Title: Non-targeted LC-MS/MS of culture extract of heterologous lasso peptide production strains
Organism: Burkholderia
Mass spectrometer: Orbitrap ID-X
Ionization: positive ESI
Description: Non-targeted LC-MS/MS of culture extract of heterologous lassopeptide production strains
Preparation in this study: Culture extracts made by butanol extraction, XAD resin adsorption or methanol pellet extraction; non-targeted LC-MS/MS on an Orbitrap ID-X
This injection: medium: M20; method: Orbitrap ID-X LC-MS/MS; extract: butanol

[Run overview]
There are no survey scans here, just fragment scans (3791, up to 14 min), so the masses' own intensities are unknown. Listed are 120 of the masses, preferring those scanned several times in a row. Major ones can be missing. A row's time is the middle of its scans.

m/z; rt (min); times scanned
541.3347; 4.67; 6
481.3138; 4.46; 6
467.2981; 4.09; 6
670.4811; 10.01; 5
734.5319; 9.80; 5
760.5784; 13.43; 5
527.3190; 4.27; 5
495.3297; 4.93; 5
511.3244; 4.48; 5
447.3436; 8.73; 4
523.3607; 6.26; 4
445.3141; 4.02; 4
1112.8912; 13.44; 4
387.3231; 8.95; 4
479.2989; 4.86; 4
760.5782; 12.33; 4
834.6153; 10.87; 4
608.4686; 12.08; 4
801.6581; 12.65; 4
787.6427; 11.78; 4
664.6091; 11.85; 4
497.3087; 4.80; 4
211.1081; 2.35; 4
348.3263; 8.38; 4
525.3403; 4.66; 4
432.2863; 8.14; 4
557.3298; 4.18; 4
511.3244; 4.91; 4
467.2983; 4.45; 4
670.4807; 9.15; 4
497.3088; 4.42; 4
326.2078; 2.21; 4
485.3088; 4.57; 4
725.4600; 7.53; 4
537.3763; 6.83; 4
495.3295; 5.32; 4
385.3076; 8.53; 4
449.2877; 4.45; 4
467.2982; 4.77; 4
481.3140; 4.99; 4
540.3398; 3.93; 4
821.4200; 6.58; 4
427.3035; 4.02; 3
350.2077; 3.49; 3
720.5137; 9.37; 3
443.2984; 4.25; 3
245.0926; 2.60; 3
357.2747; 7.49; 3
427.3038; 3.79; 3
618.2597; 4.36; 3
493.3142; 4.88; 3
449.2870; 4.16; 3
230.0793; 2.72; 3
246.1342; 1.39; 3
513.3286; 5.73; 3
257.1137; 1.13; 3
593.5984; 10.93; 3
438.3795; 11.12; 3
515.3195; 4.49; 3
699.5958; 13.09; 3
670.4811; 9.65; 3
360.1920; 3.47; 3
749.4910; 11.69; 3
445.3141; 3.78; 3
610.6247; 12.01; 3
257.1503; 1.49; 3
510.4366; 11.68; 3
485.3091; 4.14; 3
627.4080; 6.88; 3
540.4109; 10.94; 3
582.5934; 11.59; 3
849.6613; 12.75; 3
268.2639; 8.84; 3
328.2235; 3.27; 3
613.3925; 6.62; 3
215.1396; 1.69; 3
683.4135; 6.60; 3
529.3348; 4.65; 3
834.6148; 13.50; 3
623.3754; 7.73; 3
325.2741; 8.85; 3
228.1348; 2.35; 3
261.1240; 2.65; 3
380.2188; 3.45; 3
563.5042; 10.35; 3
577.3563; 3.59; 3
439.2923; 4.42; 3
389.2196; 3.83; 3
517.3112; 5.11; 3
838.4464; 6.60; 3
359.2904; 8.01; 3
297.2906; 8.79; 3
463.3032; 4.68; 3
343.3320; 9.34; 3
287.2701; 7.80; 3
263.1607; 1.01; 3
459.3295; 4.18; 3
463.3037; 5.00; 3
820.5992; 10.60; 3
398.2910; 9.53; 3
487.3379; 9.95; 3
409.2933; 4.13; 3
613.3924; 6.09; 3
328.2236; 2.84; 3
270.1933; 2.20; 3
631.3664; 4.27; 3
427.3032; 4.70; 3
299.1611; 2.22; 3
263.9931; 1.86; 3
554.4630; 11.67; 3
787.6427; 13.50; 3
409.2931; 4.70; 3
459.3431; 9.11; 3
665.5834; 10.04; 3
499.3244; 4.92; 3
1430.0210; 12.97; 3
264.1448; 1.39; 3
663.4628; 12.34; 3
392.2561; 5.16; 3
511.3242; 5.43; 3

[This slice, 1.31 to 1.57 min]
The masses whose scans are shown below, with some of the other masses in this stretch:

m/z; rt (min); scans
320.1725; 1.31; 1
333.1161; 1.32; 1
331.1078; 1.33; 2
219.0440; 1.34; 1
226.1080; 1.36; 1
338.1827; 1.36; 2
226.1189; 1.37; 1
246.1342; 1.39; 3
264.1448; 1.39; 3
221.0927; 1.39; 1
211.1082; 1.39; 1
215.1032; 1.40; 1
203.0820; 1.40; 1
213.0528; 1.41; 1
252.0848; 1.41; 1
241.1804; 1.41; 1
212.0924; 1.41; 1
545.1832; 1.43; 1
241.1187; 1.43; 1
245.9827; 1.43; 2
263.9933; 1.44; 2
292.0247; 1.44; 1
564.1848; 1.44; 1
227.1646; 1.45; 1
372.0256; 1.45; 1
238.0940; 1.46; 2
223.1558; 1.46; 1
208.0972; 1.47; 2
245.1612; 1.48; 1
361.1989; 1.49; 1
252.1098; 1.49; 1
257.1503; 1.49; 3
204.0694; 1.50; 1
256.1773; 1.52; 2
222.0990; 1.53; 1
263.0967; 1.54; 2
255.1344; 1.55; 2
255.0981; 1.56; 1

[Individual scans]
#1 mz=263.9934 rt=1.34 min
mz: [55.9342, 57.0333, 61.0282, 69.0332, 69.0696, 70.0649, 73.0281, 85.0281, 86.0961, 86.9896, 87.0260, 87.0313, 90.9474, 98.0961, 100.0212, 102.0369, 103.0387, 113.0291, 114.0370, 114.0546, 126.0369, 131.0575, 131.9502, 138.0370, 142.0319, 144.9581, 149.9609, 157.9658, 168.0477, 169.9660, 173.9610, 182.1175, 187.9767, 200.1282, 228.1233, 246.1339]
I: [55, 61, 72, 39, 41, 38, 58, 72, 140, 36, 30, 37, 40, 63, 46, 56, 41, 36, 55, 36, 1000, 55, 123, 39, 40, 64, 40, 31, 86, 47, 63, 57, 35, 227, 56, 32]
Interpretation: Likely inorganic or metal-containing ion. This scan alone may not settle the call.

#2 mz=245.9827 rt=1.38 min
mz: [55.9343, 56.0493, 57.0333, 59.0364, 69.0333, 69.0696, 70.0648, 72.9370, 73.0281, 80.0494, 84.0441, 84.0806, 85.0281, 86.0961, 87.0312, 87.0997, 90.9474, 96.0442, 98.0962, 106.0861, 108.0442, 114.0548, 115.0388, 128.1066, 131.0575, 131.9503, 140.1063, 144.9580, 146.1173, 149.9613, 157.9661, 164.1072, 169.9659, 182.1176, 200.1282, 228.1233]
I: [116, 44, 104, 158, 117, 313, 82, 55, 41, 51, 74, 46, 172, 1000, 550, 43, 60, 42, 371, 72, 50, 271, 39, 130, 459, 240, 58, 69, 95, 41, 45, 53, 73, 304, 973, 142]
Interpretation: Formula: undetermined. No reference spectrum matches.

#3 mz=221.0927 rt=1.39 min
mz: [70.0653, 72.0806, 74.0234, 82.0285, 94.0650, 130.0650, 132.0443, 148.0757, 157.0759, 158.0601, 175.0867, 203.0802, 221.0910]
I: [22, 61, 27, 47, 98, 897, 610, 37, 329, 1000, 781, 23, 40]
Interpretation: Mass differences fit CH2O2 to 175.0867, CH2O2 + H2O to 157.0759. Tentatively Oxindolylalanine, NC(CC1C(=O)Nc2ccccc21)C(=O)O (C11H12N2O3, [M+H]+).
Ranked candidates for C11H12N2O3 [M+H]+:
- Oxindolylalanine, NC(CC1C(=O)Nc2ccccc21)C(=O)O 56%
- O=C(O)C1CC2c3ccccc3NOC2N1 6%
- O=C(O)C1CC2(O)c3ccccc3NC2N1 5%
- none of these 33%

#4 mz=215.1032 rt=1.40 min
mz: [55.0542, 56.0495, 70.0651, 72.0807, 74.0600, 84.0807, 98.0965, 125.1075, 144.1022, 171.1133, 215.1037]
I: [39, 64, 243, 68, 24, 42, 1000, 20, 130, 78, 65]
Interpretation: Tentative composition C9H15N2O4+.

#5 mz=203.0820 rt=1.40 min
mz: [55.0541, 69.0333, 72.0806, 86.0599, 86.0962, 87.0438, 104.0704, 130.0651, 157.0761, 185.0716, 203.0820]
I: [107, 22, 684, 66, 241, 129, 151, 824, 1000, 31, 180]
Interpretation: Appears at about the same time as scan 3, and together they fit one molecule, C11H12N2O3, as [M+H]+ there and [M+H-H2O]+ here. The ion is then C11H11N2O2+.

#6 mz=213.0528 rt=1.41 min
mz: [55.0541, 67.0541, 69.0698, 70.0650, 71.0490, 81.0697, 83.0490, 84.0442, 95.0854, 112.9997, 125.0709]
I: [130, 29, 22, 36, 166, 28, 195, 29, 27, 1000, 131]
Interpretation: Composition C11H10NaO3+; not identified further. Another ion of the same compound would help confirm this.

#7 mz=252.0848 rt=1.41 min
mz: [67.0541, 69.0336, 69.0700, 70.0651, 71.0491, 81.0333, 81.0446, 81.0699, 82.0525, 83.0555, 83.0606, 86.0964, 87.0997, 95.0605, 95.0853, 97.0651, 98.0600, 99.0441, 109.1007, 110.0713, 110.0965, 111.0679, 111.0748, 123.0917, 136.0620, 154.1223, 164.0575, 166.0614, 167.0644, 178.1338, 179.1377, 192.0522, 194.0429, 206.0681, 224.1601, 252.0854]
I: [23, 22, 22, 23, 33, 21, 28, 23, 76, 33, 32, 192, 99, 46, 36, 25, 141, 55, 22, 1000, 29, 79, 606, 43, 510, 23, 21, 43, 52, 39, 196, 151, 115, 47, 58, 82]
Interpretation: Tentative composition C10H15NNaO5+. Another ion of the same compound would help confirm this.

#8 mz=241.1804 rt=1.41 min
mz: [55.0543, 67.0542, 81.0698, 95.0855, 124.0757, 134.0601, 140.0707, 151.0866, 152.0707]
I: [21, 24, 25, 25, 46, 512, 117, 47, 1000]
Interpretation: Composition C14H25O3+; not identified further. This scan alone may not settle the call. Some main peaks are unassigned, so the spectrum may be mixed.

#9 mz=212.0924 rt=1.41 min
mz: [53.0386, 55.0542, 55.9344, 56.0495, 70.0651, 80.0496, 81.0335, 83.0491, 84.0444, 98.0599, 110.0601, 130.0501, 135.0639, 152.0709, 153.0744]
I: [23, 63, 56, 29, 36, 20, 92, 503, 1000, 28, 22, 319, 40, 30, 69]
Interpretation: Mass differences fit C5H7NO3 to 83.0491. Likely formula C10H13NO4 ([M+H]+, ion C10H14NO4+). Class: Carboxylic acids and derivatives.

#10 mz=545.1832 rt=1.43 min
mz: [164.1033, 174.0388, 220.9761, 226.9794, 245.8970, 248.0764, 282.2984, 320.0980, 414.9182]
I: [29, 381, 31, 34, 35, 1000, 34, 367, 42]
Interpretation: Formula candidates: C27H28F3N4O3S+, score 0.22. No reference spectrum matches.

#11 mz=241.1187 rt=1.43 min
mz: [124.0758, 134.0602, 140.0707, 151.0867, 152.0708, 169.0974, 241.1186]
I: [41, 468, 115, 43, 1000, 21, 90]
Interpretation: Likely formula C11H16N2O4 ([M+H]+, ion C11H17N2O4+).
Ranked candidates for C11H16N2O4 [M+H]+:
- Cc1ncc(CO)c(CNC(C)C(=O)O)c1O 42%
- Cc1ncc(CO)c(CNC(=O)C(C)O)c1O (in silico) 4%
- none of these 54%

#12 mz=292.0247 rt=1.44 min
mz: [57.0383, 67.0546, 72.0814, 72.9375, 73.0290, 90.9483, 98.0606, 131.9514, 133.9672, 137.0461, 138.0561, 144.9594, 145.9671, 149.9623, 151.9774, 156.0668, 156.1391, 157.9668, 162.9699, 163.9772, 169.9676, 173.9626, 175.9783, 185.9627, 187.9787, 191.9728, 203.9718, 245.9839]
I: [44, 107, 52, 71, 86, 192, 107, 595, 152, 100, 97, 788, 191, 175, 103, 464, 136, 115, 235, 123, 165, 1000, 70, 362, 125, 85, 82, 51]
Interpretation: Likely inorganic or metal-containing ion.

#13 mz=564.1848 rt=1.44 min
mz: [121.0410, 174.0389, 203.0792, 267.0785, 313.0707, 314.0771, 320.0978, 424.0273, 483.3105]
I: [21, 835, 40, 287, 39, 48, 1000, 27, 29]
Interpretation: Formula candidates: C28H31NNaO10+, score 0.49; C23H35NO13P+, score 0.16. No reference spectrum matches.

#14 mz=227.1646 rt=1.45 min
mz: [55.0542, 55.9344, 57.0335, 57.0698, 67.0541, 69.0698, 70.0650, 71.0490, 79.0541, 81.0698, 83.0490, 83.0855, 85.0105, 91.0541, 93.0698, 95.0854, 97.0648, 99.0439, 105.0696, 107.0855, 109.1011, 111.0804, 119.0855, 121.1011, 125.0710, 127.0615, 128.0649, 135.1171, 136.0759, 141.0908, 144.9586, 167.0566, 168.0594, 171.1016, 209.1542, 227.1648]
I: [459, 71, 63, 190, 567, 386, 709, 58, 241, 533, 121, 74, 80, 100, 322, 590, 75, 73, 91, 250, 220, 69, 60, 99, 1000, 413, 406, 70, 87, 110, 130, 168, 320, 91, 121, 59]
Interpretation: Mass differences fit H2O to 209.1542. By mass alone: 95.0854 C7H11+, 81.0698 C6H9+, 69.0698 C5H9+, 67.0541 C5H7+, 55.0542 C4H7+. Formula: undetermined. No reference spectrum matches.

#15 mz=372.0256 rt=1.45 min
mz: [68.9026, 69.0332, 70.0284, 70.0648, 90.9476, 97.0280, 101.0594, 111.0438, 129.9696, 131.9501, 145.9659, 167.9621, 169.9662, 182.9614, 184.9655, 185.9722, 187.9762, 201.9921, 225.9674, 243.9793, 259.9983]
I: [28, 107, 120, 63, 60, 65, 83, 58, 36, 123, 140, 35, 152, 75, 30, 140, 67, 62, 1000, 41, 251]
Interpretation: Likely inorganic or metal-containing ion.

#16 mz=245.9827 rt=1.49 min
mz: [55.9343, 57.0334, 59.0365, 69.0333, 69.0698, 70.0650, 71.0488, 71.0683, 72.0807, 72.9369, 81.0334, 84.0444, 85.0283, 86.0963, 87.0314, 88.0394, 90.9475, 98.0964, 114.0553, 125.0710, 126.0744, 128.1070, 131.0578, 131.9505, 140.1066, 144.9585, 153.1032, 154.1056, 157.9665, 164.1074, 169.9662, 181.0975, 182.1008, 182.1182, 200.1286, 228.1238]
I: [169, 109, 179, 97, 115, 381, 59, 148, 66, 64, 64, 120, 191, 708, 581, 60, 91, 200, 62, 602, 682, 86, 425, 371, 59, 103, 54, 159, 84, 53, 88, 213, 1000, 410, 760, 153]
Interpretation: Formula: undetermined. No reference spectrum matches.

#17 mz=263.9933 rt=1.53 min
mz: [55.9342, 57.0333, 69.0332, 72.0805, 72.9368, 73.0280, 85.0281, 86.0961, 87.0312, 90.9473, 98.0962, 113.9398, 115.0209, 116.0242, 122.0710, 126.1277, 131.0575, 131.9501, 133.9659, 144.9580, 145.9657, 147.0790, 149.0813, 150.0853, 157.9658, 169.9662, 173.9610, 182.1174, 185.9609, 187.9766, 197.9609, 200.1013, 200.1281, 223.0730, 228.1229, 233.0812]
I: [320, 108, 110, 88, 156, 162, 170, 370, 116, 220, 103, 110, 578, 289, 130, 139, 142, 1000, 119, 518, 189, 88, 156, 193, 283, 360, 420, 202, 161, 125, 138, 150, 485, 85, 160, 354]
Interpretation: Likely inorganic or metal-containing ion.

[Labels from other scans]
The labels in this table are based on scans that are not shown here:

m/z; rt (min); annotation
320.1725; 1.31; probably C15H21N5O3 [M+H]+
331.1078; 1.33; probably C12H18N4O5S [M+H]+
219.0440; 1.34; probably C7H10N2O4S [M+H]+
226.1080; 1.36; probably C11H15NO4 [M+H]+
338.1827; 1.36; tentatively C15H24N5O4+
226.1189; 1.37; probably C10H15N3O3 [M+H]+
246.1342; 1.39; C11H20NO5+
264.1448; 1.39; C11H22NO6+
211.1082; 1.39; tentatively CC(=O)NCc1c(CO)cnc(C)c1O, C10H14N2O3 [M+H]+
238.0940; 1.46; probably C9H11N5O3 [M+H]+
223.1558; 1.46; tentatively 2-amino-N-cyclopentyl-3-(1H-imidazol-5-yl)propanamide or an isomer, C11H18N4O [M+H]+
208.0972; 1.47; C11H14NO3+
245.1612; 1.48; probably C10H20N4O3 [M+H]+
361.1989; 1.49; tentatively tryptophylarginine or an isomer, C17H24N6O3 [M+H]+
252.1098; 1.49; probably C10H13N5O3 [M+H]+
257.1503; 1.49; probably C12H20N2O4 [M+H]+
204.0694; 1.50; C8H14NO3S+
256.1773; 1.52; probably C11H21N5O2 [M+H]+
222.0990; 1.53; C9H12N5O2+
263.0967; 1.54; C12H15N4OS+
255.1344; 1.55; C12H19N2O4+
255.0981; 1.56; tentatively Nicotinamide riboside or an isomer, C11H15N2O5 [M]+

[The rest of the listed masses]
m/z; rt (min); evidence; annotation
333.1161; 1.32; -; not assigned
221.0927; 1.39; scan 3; tentatively Oxindolylalanine, C11H12N2O3 [M+H]+
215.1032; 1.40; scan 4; tentatively C9H15N2O4+
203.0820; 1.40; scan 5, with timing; probably [M+H-H2O]+ of the molecule that gives 221.0927 (tentatively Oxindolylalanine)
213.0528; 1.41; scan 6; probably C11H10NaO3+
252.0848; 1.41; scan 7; tentatively C10H15NNaO5+
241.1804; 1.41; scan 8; probably C14H25O3+ (the spectrum may be mixed)
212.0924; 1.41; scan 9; probably C10H13NO4 [M+H]+
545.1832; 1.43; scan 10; not assigned
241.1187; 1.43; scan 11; probably C11H16N2O4 [M+H]+
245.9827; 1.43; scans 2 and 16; not assigned
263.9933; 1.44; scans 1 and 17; probably an inorganic or metal-containing ion
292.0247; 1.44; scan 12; probably an inorganic or metal-containing ion
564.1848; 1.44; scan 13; not assigned
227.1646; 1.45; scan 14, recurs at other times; not assigned (perhaps background, or a peak's tail)
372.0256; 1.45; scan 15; probably an inorganic or metal-containing ion

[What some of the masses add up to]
- At 1.39 min, 2 masses probably come from one molecule, tentatively Oxindolylalanine (C11H12N2O3): 221.0927 [M+H]+ and 203.0820 [M+H-H2O]+.